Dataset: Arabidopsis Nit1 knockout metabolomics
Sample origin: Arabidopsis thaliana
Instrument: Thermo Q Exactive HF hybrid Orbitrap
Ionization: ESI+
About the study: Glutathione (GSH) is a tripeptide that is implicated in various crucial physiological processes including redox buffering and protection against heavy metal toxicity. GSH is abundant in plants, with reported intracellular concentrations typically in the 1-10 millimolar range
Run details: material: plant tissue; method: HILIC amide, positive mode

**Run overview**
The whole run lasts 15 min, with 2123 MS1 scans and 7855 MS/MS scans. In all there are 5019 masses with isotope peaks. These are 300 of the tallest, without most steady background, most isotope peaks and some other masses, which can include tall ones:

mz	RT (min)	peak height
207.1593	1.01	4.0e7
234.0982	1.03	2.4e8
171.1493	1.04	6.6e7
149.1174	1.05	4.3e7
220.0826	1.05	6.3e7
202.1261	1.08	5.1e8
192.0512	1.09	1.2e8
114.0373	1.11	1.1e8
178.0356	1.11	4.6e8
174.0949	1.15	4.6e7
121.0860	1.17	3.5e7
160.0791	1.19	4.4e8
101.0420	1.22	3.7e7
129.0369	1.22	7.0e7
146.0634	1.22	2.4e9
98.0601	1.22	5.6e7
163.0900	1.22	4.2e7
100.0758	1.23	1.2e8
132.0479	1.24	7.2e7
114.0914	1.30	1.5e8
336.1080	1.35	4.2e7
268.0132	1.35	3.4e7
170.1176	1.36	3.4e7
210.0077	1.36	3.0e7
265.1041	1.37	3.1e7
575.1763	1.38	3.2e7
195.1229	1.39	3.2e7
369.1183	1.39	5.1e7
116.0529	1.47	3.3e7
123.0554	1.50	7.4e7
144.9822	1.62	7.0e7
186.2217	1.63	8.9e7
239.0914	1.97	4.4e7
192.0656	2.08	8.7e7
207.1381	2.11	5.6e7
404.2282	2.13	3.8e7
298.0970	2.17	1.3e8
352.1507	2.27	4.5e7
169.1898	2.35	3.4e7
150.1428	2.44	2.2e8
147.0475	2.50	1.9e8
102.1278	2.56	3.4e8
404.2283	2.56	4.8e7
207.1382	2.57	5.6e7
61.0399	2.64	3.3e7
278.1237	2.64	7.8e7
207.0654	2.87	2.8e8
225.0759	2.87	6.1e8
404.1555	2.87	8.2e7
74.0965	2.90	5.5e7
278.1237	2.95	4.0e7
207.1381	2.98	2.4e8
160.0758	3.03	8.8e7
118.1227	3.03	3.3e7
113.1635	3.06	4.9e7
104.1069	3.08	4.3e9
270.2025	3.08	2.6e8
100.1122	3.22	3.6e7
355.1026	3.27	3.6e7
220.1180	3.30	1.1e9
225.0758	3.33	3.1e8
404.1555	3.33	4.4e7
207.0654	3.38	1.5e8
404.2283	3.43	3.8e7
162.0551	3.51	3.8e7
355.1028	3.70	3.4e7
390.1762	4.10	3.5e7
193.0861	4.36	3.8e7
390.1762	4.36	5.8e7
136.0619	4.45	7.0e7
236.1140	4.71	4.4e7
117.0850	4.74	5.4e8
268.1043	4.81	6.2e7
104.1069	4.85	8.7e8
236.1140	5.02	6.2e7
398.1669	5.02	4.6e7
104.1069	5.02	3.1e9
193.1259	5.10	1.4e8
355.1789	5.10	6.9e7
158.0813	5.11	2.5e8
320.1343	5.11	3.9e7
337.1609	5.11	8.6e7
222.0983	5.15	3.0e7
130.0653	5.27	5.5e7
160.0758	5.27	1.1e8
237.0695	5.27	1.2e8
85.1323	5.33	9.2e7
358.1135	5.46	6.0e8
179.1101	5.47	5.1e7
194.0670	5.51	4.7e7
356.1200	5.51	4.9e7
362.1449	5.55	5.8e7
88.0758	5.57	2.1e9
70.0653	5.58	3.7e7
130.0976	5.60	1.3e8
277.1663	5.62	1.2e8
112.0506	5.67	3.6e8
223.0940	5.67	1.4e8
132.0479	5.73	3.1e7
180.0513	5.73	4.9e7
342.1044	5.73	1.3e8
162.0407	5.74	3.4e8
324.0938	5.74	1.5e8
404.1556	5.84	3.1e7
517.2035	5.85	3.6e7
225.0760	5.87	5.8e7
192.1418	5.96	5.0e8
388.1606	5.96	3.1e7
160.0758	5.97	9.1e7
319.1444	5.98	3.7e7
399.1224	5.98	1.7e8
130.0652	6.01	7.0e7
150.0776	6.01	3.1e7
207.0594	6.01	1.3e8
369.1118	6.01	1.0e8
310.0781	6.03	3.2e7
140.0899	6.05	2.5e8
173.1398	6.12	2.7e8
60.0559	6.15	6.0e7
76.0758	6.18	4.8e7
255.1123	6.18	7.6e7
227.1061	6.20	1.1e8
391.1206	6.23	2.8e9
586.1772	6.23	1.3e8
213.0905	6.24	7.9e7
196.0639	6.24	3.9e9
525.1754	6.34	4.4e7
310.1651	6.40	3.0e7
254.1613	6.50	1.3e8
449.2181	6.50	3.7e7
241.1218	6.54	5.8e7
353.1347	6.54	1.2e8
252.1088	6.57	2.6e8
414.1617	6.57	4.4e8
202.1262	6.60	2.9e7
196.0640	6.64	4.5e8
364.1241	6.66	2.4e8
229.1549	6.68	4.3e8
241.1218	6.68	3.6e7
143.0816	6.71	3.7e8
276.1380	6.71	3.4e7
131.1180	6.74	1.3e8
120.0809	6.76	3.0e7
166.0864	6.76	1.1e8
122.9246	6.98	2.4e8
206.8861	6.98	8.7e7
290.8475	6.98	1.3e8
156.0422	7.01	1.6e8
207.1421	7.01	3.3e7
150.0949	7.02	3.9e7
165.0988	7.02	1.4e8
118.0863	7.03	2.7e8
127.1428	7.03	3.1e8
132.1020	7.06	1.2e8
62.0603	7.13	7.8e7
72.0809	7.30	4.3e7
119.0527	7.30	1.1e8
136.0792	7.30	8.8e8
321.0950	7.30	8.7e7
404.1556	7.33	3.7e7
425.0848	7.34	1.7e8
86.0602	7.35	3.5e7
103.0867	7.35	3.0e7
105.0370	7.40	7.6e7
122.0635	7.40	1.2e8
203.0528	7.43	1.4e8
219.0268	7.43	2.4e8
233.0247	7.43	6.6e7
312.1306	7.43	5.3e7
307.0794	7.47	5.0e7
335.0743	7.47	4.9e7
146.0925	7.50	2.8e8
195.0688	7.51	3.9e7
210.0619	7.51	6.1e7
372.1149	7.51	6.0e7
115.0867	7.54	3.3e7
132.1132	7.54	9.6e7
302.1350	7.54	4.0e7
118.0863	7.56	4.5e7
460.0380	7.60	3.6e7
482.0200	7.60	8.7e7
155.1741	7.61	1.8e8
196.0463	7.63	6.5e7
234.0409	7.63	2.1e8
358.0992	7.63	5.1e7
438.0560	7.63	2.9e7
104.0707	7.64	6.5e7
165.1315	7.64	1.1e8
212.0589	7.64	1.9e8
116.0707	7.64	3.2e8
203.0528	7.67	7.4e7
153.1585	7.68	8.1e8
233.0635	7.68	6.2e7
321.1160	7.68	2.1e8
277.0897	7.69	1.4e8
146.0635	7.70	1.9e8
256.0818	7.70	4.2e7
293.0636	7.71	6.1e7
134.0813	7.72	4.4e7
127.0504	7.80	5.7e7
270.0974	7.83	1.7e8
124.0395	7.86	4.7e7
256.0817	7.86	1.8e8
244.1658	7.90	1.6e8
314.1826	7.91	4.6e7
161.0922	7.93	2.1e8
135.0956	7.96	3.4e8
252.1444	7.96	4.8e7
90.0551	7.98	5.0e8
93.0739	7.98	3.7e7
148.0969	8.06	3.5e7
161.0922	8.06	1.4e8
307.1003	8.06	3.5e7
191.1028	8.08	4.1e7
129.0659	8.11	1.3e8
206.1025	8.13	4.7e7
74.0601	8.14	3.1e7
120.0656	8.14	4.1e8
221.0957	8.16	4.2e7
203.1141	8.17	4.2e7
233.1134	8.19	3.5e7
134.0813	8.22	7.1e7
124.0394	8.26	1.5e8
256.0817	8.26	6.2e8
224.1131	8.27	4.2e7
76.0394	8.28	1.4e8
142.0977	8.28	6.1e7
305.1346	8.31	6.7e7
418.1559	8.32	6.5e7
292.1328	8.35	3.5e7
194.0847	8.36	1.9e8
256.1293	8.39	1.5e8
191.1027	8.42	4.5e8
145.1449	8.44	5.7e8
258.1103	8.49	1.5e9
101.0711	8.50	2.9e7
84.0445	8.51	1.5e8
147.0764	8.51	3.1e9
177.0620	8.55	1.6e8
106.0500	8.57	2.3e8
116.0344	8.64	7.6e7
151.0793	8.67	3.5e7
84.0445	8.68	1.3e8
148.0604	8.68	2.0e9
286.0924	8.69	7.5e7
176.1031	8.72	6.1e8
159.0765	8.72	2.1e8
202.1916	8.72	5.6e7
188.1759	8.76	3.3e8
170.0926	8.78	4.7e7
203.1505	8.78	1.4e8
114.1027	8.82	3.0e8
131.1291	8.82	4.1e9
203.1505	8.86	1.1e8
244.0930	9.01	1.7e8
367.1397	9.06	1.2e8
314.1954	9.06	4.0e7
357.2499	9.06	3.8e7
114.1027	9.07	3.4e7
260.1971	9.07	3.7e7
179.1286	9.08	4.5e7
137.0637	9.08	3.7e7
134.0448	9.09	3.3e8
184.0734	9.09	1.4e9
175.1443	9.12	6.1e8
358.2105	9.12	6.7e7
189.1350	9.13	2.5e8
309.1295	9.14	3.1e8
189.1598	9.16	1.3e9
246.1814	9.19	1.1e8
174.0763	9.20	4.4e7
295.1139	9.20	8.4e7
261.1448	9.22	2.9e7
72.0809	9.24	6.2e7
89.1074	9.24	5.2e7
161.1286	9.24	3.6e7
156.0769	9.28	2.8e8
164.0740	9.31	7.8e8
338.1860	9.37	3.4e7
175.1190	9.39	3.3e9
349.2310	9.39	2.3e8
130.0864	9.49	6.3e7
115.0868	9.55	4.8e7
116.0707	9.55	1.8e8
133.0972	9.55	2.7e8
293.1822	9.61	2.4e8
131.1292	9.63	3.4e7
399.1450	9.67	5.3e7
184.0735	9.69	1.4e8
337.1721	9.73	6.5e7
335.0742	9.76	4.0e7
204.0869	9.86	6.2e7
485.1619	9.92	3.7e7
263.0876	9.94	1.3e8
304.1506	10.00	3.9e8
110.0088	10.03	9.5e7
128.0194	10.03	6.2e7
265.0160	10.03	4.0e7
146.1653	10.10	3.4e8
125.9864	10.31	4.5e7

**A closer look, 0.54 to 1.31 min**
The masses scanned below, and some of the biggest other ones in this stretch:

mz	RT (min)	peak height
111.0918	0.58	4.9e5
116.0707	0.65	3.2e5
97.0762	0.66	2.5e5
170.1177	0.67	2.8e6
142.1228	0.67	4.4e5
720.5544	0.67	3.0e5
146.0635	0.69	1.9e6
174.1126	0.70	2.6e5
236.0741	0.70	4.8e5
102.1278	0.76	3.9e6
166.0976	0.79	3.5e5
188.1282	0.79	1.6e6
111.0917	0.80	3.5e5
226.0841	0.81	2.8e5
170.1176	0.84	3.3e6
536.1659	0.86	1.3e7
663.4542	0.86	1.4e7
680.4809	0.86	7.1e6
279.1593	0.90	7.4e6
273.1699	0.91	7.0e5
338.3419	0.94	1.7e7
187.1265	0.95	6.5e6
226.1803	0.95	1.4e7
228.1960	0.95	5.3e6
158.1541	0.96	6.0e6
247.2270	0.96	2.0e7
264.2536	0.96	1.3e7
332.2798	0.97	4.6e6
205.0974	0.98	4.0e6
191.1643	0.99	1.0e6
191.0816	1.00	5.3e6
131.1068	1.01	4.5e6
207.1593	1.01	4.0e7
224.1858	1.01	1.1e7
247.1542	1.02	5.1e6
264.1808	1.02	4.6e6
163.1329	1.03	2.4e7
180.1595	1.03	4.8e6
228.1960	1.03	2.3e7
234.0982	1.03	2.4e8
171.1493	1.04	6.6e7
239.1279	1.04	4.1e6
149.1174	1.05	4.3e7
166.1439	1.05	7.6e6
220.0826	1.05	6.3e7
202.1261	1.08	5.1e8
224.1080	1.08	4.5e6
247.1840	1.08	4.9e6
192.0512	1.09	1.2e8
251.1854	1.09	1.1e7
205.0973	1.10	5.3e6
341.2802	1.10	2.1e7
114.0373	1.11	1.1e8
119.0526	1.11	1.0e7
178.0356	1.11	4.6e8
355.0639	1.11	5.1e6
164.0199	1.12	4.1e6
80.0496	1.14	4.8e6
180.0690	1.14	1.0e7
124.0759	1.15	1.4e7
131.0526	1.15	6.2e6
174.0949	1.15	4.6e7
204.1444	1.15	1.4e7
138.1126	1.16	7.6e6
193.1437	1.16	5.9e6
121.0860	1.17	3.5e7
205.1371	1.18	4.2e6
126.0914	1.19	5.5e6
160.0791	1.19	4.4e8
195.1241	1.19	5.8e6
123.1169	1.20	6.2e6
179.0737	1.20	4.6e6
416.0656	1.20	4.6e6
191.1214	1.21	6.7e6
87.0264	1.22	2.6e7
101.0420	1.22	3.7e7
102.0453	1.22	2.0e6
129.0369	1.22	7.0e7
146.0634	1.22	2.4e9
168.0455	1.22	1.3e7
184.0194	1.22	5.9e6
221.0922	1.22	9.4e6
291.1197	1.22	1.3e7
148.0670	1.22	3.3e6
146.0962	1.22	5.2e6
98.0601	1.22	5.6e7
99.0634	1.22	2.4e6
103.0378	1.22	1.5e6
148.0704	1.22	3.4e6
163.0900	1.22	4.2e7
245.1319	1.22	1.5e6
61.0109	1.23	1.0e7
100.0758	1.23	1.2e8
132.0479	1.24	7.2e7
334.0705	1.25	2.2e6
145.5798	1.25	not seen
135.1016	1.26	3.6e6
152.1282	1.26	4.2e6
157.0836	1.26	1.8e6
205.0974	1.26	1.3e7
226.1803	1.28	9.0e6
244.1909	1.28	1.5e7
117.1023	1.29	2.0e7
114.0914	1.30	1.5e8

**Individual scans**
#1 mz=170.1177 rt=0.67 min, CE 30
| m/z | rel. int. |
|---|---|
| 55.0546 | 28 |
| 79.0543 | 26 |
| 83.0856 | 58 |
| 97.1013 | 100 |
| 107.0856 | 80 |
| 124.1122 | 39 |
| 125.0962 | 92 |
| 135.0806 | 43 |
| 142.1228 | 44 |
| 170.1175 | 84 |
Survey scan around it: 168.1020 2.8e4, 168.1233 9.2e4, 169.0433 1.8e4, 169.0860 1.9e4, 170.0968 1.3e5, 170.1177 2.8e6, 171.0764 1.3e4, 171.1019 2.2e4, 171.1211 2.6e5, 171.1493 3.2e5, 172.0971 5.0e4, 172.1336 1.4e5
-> Ion formula C9H16NO2+; adduct and structure open.

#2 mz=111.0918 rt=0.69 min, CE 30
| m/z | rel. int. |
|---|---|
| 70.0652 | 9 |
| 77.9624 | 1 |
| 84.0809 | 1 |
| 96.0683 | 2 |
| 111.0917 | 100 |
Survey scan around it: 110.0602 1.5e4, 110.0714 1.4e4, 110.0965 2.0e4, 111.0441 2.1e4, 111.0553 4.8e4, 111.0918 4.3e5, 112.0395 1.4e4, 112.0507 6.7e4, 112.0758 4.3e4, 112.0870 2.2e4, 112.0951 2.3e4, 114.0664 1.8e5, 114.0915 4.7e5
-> Ion formula C6H11N2+; adduct and structure open.

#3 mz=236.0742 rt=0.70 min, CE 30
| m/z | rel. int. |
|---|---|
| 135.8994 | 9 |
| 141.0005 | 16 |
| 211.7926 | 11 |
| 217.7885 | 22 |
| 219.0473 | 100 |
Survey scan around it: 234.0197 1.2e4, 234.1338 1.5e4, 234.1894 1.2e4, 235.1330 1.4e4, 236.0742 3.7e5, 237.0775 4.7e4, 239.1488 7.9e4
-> Ion formula C12H14NO2S+; adduct and structure open.

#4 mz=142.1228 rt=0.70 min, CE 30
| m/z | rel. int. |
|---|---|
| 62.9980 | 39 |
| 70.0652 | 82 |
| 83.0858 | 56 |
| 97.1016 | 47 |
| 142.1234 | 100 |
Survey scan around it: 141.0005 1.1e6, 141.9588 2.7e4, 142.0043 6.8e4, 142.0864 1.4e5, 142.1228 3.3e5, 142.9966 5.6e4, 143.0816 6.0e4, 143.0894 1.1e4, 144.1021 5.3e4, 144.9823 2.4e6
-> Ion formula C8H16NO+; adduct and structure open.

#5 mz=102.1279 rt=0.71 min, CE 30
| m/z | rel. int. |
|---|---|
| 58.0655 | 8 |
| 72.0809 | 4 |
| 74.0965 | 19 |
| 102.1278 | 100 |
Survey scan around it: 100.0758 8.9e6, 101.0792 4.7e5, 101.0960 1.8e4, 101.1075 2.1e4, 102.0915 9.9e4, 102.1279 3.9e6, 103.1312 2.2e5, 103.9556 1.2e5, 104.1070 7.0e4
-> Ion C6H16N+, likely [M+H]+ of C6H15N; structure open. Likely class: Organonitrogen compounds.
Ranked candidates for C6H15N [M+H]+: 0.45 Triethylamine, CCN(CC)CC; 0.55 none of these

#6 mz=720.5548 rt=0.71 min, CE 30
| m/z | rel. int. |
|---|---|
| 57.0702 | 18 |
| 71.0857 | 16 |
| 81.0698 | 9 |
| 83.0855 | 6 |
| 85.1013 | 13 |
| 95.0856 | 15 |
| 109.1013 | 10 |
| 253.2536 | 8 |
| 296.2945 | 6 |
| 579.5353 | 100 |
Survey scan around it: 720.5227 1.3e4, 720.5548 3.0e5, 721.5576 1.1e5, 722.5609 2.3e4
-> Fragments: 579.5353 C37H71O4+, 57.0702 C4H9+. PE 34:0, C39H78NO8P, [M+H]+; phosphatidylethanolamine by its class-specific fragments.

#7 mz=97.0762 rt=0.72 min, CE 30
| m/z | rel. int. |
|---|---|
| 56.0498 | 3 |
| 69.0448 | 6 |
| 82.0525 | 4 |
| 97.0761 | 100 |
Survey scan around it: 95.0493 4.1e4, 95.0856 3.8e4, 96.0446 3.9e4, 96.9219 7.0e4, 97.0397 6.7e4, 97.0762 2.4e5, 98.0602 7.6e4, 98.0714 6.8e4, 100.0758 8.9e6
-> Ion formula C5H9N2+; adduct and structure open.

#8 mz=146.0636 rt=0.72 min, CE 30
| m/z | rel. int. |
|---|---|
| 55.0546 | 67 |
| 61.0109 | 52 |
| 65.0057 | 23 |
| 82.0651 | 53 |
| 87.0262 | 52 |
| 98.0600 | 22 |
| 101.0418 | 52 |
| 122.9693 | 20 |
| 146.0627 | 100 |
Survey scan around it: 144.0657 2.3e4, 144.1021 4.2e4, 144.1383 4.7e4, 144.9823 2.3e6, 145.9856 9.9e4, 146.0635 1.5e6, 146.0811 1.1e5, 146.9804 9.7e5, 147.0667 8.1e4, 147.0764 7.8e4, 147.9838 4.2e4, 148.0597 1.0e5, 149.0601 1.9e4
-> Ion formula C6H12NOS+; adduct and structure open.

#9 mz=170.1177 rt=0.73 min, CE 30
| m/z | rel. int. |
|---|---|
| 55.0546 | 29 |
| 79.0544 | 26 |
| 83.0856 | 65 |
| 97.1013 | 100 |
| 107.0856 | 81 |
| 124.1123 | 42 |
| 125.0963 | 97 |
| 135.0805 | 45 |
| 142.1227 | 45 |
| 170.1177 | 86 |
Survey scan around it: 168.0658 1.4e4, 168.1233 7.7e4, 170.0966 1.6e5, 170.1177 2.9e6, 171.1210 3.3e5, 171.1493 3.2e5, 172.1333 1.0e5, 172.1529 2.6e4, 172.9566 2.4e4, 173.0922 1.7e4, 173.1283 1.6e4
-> Ion formula C9H16NO2+; adduct and structure open.

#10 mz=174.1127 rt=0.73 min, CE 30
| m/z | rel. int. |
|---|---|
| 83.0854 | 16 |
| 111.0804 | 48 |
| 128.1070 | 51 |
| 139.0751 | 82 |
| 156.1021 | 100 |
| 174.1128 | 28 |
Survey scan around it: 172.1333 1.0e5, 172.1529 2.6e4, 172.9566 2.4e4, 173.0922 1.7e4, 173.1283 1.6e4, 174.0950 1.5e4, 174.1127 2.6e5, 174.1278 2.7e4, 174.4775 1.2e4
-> Fragments: 156.1021 C8H14NO2+, 139.0751 C8H11O2+, 128.1070 C7H14NO+, 111.0804 C7H11O+, 83.0854 C6H11+. Ion C8H16NO3+, likely [M+H]+ of C8H15NO3; structure open.

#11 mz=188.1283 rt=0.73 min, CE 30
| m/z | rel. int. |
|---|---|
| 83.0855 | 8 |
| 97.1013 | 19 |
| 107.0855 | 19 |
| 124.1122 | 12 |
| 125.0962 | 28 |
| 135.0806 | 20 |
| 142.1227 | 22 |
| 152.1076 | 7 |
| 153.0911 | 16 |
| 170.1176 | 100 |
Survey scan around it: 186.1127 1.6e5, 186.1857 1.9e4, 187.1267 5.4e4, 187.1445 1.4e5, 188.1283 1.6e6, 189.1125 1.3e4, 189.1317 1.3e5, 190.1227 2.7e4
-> Ion C9H18NO3+, likely [M+H]+ of C9H17NO3; structure open.
Ranked candidates for C9H17NO3 [M+H]+: 0.35 9-amino-9-oxononanoic acid, NC(=O)CCCCCCCC(=O)O; 0.07 8-amino-7-oxononanoic acid, CC(N)C(=O)CCCCCC(=O)O; 0.05 8-amino-2-methyl-8-oxooctanoic acid, CC(CCCCCC(N)=O)C(=O)O; 0.53 none of these

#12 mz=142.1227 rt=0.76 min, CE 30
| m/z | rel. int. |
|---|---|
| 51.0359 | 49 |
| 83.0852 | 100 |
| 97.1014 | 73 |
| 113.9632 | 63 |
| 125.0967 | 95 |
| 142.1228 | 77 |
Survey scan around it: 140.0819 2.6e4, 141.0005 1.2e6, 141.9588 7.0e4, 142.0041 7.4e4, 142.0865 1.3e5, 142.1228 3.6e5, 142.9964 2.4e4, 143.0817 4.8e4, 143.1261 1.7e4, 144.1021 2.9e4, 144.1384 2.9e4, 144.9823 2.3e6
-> Ion formula C8H16NO+; adduct and structure open. Possibly formed in the source.

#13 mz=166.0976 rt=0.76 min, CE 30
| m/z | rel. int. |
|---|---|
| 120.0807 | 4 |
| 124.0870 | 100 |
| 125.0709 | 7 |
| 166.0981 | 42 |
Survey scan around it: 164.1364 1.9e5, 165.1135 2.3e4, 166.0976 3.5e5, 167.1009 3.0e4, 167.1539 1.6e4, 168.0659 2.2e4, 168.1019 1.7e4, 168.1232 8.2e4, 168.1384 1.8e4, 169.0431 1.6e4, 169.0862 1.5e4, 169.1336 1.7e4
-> Assigned ions: 125.0709 C6H9N2O+, 124.0870 C6H10N3+. Ion C8H12N3O+, likely [M+H]+ of C8H11N3O; structure open.

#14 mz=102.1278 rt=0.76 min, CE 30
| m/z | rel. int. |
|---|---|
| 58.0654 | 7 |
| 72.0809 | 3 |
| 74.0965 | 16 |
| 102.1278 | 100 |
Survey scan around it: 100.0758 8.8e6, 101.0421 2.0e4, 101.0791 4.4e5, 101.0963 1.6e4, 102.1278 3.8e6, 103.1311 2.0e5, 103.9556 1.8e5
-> Assigned product ions: 74.0965 C4H12N+, 58.0654 C3H8N+. Ion C6H16N+, likely [M+H]+ of C6H15N; structure open. Likely class: Organonitrogen compounds.
Ranked candidates for C6H15N [M+H]+: 0.45 Triethylamine, CCN(CC)CC; 0.55 none of these

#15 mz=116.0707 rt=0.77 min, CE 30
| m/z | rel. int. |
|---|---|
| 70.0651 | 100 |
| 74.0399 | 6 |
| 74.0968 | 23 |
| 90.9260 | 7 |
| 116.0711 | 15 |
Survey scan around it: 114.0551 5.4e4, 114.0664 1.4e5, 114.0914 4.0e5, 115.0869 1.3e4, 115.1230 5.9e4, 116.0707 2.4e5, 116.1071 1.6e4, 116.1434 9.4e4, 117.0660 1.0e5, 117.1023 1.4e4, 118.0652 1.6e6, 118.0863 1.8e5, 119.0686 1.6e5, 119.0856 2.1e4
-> Ion C5H10NO2+, likely [M+H]+ of C5H9NO2; structure open.
Ranked candidates for C5H9NO2 [M+H]+: 0.36 Proline, O=C(O)C1CCCN1; 0.64 none of these

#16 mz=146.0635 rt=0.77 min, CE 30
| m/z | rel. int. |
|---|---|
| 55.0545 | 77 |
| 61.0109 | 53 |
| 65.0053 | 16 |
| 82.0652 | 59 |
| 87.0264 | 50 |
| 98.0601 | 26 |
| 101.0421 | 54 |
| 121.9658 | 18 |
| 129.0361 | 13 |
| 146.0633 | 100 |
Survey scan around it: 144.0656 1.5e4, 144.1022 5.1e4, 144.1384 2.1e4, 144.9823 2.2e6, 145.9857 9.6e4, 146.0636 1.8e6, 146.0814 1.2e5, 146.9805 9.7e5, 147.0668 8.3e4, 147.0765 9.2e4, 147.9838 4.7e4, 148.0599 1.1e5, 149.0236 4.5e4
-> Ion formula C6H12NOS+; adduct and structure open. Likely class: Sulfoxides.

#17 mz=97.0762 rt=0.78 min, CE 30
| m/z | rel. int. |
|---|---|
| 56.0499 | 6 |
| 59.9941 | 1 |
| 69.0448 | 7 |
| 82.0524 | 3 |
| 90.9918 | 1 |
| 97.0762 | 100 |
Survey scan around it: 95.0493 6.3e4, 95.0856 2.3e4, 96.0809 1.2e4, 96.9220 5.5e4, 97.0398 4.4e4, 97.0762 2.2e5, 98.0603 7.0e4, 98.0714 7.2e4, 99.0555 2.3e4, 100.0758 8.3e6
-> Ion formula C5H9N2+; adduct and structure open.

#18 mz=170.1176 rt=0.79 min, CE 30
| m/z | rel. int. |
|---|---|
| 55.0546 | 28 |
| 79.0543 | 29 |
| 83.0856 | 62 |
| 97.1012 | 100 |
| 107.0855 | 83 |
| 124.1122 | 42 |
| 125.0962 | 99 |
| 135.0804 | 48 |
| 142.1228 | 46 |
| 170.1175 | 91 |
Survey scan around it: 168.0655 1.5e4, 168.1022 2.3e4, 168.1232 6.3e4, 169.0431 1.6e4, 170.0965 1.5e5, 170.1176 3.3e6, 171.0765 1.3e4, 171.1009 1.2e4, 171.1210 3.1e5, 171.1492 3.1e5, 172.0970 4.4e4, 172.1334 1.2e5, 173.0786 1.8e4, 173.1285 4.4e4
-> Ion formula C9H16NO2+; adduct and structure open.

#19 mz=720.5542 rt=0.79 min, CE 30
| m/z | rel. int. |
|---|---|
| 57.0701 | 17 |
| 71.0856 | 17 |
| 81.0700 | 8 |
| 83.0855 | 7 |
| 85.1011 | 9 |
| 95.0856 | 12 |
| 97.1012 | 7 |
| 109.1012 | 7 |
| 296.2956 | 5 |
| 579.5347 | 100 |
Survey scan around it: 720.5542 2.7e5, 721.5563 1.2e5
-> PE 34:0, C39H78NO8P, [M+H]+; phosphatidylethanolamine by its class-specific fragments.

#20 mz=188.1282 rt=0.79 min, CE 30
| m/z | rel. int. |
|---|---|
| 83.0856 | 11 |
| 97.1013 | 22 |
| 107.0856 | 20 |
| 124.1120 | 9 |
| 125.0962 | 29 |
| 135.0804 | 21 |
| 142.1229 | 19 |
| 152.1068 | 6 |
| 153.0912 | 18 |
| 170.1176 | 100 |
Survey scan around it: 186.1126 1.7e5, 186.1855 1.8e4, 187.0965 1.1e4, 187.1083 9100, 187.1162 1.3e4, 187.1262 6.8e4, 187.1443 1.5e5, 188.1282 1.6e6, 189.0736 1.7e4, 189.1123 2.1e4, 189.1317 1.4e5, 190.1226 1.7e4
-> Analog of Azelaic acid (O=C(O)CCCCCCCC(=O)O); mass difference -0.9840, +HN -O. 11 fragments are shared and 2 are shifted. So [M+H]+ of C9H17NO3. Most simply O replaced by NH (such as acid to amide), position undetermined. The scaffold is a hypothesis.

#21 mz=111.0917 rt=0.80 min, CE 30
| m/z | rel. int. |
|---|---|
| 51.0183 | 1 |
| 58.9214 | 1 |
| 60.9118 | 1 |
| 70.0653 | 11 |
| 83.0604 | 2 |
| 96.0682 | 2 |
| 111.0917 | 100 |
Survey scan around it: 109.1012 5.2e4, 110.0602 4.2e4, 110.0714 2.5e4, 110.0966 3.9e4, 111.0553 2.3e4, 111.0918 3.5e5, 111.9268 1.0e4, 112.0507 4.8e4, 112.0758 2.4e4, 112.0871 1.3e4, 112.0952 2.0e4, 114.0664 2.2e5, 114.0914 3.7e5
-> Assigned product ions: 83.0604 C4H7N2+, 70.0653 C4H8N+. Ion formula C6H11N2+; adduct and structure open.

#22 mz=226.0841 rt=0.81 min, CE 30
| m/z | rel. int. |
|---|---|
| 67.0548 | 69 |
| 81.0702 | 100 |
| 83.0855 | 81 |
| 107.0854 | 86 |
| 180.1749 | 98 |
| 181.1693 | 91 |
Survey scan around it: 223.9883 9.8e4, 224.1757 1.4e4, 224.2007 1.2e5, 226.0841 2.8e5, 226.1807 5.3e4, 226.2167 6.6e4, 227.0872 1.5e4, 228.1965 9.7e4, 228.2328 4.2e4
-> Ion C9H17KNO3+, likely [M+K]+ of C9H17NO3; structure open. Likely class: Fatty Acyls. This ion alone may not settle the call.

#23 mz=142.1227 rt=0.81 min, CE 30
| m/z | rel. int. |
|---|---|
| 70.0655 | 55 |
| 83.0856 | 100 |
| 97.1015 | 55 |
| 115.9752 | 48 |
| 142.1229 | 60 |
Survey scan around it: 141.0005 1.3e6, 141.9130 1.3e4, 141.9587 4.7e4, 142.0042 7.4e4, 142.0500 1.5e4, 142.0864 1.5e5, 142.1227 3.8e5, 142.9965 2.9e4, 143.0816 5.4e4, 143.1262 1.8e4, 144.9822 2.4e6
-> Ion formula C8H16NO+; adduct and structure open.

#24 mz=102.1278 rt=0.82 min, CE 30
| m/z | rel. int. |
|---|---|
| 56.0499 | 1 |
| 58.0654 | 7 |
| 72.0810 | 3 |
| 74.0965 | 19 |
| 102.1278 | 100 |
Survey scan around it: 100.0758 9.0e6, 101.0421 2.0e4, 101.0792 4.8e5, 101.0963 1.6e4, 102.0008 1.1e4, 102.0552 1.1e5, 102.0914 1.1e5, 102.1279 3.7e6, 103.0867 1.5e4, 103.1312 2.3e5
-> Ion C6H16N+, likely [M+H]+ of C6H15N; structure open. Likely class: Organonitrogen compounds.
Ranked candidates for C6H15N [M+H]+: 0.45 Triethylamine, CCN(CC)CC; 0.55 none of these

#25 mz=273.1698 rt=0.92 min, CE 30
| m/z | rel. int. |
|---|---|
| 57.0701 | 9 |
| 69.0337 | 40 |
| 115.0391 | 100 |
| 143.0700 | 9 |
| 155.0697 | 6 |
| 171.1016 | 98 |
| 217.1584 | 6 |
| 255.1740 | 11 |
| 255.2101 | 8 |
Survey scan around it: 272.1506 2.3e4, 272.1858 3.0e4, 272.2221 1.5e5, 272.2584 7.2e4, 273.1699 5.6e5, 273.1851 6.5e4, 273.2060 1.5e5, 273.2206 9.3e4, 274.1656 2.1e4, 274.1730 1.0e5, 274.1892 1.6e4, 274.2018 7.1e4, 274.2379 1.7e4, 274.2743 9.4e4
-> [M+H]+ of C14H24O5; best candidate, uncertain: dibutyl oxolane-2,5-dicarboxylate, CCCCOC(=O)C1CCC(C(=O)OCCCC)O1.
Ranked candidates for C14H24O5 [M+H]+: 0.54 dibutyl oxolane-2,5-dicarboxylate, CCCCOC(=O)C1CCC(C(=O)OCCCC)O1; 0.06 bis(2-methylpropyl) oxolane-2,5-dicarboxylate, CC(C)COC(=O)C1CCC(C(=O)OCC(C)C)O1; 0.40 none of these

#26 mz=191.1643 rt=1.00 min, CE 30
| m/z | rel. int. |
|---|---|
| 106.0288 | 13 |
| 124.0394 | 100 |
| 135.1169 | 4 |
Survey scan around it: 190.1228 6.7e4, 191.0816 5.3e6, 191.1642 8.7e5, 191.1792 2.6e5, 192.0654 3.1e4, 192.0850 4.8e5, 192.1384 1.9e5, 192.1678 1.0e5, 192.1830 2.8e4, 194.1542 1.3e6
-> Ion formula C10H23O3+; adduct and structure open. This scan alone may not settle the call. The spectrum may be mixed.

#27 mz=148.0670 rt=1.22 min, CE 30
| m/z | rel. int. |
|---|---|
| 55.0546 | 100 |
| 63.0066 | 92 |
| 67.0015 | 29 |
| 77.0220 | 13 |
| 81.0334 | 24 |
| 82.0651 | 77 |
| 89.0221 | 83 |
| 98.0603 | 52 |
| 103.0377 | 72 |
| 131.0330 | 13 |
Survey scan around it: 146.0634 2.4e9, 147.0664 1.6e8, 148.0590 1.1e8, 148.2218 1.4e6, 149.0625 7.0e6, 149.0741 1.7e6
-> Unknown. The spectrum may be mixed.

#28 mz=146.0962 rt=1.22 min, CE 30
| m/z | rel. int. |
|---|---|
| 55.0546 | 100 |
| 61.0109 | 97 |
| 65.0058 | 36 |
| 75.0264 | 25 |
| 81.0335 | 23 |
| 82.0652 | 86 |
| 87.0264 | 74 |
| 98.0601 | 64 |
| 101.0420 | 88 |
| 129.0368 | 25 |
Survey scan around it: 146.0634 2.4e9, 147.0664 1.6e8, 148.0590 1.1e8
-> Ion formula probably C10H12N+. Some main peaks are unassigned, so the spectrum may be mixed. The spectrum may be mixed.

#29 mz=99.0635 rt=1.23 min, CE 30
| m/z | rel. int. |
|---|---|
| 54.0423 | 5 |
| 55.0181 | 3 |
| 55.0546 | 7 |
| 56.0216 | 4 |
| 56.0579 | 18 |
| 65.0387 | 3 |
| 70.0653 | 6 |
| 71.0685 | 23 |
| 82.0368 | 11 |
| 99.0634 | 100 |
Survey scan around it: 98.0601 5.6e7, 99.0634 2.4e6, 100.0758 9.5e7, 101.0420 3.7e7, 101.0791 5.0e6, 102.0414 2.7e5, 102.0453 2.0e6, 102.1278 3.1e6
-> Neutral losses: NH3 to 82.0368, CO to 71.0685, HNCO to 56.0579, CH3NO to 54.0423. Ion formula C5H8NO+; adduct and structure open. What was isolated is the M+1 isotope of that ion.

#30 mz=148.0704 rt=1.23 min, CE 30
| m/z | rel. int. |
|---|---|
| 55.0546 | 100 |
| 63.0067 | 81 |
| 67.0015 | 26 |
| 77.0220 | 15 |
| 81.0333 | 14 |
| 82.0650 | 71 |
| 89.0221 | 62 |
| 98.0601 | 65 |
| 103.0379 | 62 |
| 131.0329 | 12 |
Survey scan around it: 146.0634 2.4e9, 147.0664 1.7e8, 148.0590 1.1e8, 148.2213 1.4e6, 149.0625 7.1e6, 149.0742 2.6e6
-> Ion formula probably C6H12NOS+. What was isolated is the M+2 isotope of that ion. The spectrum may be mixed.

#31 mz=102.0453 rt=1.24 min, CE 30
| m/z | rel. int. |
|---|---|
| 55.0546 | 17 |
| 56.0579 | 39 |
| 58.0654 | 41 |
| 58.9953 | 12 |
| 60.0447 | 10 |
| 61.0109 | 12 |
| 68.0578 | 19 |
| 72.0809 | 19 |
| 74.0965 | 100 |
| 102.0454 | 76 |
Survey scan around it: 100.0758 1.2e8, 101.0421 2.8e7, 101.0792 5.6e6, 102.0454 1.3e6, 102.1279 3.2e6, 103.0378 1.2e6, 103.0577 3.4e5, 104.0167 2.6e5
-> Not annotated. The spectrum may be mixed.

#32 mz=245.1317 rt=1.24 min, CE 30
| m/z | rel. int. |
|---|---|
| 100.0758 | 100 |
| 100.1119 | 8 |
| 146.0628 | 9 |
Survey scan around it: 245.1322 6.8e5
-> Ion formula probably C11H21N2O2S+.

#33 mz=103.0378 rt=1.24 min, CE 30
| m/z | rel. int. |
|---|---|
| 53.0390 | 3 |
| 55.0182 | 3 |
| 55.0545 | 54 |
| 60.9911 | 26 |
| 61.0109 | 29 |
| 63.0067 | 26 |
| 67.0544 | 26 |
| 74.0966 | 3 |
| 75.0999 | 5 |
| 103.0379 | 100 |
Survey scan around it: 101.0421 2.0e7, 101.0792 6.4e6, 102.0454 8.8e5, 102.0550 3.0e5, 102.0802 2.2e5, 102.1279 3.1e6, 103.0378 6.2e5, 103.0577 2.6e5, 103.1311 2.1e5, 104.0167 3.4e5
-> Neutral losses: C3H6 to 60.9911. By mass alone: 55.0545 C4H7+, 55.0182 C3H3O+, 53.0390 C4H5+.

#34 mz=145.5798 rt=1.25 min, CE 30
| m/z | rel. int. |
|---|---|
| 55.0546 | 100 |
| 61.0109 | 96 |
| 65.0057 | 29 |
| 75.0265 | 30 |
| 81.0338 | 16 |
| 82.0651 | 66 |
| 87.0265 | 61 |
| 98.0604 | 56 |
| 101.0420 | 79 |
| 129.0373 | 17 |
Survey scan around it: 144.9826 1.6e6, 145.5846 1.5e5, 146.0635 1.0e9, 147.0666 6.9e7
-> Unknown.

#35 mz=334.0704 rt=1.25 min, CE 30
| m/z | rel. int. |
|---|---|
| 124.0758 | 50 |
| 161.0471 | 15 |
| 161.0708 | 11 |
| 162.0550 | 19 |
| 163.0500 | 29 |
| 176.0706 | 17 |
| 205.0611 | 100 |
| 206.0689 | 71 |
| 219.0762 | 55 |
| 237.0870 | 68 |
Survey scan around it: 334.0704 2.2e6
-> By mass alone: 163.0500 C8H7N2O2+, 161.0708 C9H9N2O+, 124.0758 C7H10NO+. Ranked ion formulas (unconfirmed): C11H16N3O7S+, score 0.70. The first would be C11H15N3O7S as [M+H]+.

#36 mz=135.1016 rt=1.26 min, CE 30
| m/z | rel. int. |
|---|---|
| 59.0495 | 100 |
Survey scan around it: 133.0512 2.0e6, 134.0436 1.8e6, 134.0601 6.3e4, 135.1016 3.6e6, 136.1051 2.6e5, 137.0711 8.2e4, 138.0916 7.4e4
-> Ion C6H15O3+, likely [M+H]+ of C6H14O3; structure open. This scan alone may not settle the call.
Ranked candidates for C6H14O3 [M+H]+: 0.29 1,2,6-Hexanetriol, OCCCCC(O)CO; 0.07 Diglyme, COCCOCCOC; 0.03 poly(propylene glycol) macromolecule, CC(O)COC(C)CO; 0.61 none of these

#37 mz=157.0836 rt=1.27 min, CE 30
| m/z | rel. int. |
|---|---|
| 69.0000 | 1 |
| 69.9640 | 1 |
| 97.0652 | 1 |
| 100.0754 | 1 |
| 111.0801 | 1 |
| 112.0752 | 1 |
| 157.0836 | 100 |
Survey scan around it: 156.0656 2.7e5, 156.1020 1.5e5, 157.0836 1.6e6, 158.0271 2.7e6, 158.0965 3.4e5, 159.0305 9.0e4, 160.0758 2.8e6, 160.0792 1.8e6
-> Elutes with scan 36, and together they fit one molecule, C6H14O3, as [M+H]+ there and [M+Na]+ here. That would make the ion C6H14NaO3+.

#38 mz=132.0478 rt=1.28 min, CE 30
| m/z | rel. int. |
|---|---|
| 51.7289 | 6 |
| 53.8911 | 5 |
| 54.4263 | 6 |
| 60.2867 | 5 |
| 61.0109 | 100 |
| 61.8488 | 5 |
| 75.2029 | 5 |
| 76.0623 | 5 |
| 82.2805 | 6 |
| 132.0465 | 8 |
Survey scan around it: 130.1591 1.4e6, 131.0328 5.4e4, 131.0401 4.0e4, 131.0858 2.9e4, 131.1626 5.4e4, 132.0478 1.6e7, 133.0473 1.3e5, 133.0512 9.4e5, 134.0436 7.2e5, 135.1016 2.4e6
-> Ion formula C5H10NOS+; adduct and structure open.

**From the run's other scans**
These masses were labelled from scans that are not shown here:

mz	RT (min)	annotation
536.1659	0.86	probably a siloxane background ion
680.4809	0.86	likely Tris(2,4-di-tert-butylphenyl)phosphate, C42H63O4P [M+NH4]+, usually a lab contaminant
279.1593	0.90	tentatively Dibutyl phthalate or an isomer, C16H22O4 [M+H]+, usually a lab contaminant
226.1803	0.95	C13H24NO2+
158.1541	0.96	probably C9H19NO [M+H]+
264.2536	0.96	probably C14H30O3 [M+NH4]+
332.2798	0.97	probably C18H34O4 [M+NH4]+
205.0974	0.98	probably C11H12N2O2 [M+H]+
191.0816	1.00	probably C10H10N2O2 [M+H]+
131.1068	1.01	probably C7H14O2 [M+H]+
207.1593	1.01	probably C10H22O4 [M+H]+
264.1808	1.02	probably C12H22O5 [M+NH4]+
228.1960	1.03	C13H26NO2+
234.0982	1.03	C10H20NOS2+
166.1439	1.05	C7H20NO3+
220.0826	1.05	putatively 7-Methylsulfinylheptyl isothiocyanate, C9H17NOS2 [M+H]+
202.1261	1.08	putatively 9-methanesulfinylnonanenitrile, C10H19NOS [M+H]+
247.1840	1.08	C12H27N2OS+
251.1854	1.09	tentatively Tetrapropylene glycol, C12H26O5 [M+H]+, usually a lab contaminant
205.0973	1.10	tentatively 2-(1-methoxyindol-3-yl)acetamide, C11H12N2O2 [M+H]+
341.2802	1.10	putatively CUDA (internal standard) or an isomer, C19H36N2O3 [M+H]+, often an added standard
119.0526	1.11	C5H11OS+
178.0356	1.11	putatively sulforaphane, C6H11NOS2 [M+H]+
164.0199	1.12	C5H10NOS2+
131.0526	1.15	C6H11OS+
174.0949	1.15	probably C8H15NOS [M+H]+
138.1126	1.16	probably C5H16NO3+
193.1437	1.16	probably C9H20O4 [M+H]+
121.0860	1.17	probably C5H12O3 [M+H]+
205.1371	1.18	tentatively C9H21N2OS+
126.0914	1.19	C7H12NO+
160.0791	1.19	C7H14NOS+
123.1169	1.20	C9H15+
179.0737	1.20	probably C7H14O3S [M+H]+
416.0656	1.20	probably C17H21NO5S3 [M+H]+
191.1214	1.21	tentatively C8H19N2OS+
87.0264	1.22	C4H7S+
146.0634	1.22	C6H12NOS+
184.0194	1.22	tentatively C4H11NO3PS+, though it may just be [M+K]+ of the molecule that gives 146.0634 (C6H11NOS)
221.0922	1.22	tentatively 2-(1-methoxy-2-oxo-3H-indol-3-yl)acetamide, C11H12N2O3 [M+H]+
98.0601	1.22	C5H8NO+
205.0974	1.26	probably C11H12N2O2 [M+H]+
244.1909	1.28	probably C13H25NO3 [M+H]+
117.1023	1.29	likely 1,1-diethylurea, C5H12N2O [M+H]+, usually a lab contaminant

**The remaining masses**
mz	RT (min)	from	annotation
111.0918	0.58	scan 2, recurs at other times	C6H11N2+ (perhaps background, or a peak's tail)
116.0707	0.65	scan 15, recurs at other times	probably C5H9NO2 [M+H]+ (perhaps background, or a peak's tail)
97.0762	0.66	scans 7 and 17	C5H9N2+
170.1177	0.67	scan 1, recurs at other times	C9H16NO2+ (perhaps background, or a peak's tail)
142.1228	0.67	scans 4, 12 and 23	C8H16NO+
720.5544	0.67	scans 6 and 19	PE 34:0, C39H78NO8P [M+H]+
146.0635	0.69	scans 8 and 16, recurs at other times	C6H12NOS+ (perhaps background, or a peak's tail)
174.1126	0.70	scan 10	probably C8H15NO3 [M+H]+
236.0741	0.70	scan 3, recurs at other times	C12H14NO2S+ (perhaps background, or a peak's tail)
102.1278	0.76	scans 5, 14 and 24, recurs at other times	probably C6H15N [M+H]+ (perhaps background, or a peak's tail)
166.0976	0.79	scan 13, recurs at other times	probably C8H11N3O [M+H]+ (perhaps background, or a peak's tail)
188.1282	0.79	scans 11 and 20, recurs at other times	probably C9H17NO3 [M+H]+ (perhaps background, or a peak's tail)
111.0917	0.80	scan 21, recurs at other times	C6H11N2+ (perhaps background, or a peak's tail)
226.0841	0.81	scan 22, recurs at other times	probably C9H17NO3 [M+K]+ (perhaps background, or a peak's tail)
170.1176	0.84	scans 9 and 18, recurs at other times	C9H16NO2+ (perhaps background, or a peak's tail)
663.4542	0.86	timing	probably [M+H]+ of the molecule that gives 680.4809 (likely Tris(2,4-di-tert-butylphenyl)phosphate), usually a lab contaminant
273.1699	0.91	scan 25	tentatively dibutyl oxolane-2,5-dicarboxylate, C14H24O5 [M+H]+
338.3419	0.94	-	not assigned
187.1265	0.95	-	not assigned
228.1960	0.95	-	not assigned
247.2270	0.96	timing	probably [M+H]+ of the molecule that gives 264.2536 (C14H30O3)
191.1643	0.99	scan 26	probably C10H23O3+ (the spectrum may be mixed)
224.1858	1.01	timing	probably [M+NH4]+ of the molecule that gives 207.1593 (C10H22O4)
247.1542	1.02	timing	probably [M+H]+ of the molecule that gives 264.1808 (C12H22O5)
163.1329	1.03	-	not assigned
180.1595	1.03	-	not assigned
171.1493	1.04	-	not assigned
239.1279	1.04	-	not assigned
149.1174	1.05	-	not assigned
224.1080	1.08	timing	probably [M+Na]+ of the molecule that gives 202.1261 (putatively 9-methanesulfinylnonanenitrile)
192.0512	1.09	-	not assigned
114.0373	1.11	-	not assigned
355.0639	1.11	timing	probably [2M+H]+ of the molecule that gives 178.0356 (putatively sulforaphane)
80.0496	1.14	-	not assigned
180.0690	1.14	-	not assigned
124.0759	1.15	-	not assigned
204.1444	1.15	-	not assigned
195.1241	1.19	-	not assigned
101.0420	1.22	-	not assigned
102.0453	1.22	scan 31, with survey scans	probably an isotope peak of 101.0420
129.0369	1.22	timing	probably [M+H-NH3]+ of the molecule that gives 146.0634 (C6H11NOS)
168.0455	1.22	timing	probably [M+Na]+ of the molecule that gives 146.0634 (C6H11NOS)
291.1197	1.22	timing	probably [2M+H]+ of the molecule that gives 146.0634 (C6H11NOS)
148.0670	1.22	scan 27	not assigned
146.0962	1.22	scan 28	tentatively C10H12N+ (the spectrum may be mixed)
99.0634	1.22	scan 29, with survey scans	probably an isotope peak of 98.0601
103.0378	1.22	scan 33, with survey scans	probably an isotope peak of 101.0420
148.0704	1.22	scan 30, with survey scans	probably an isotope peak of 146.0634
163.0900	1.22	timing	probably [M+NH4]+ of the molecule that gives 146.0634 (C6H11NOS)
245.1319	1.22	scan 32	tentatively C11H21N2O2S+
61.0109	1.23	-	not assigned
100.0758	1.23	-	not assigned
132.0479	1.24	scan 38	C5H10NOS+
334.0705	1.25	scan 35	not assigned
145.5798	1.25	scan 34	not assigned
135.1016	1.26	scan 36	probably C6H14O3 [M+H]+
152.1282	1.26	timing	probably [M+NH4]+ of the molecule that gives 135.1016 (C6H14O3)
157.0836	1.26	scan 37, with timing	probably [M+Na]+ of the molecule that gives 135.1016 (C6H14O3)
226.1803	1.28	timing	probably [M+H-H2O]+ of the molecule that gives 244.1909 (C13H25NO3)
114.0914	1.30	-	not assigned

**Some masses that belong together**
- At 0.86 min, 2 masses probably come from one molecule, likely Tris(2,4-di-tert-butylphenyl)phosphate (C42H63O4P), usually a lab contaminant: 680.4809 [M+NH4]+ and 663.4542 [M+H]+.
- At 0.96 min, 2 masses probably come from one molecule, C14H30O3: 264.2536 [M+NH4]+ and 247.2270 [M+H]+.
- At 1.01 min, 2 masses probably come from one molecule, C10H22O4: 207.1593 [M+H]+ and 224.1858 [M+NH4]+.
- At 1.02 min, 2 masses probably come from one molecule, C12H22O5: 264.1808 [M+NH4]+ and 247.1542 [M+H]+.
- At 1.08 min, 2 masses probably come from one molecule, putatively 9-methanesulfinylnonanenitrile (C10H19NOS): 202.1261 [M+H]+ and 224.1080 [M+Na]+.
- At 1.11 min, 2 masses probably come from one molecule, putatively sulforaphane (C6H11NOS2): 178.0356 [M+H]+ and 355.0639 [2M+H]+.
- At 1.22 min, 5 masses probably come from one molecule, C6H11NOS: 146.0634 [M+H]+, 168.0455 [M+Na]+, 163.0900 [M+NH4]+, 291.1197 [2M+H]+ and 129.0369 [M+H-NH3]+.
- At 1.26 min, 3 masses probably come from one molecule, C6H14O3: 135.1016 [M+H]+, 157.0836 [M+Na]+ and 152.1282 [M+NH4]+.
- At 1.28 min, 2 masses probably come from one molecule, C13H25NO3: 244.1909 [M+H]+ and 226.1803 [M+H-H2O]+.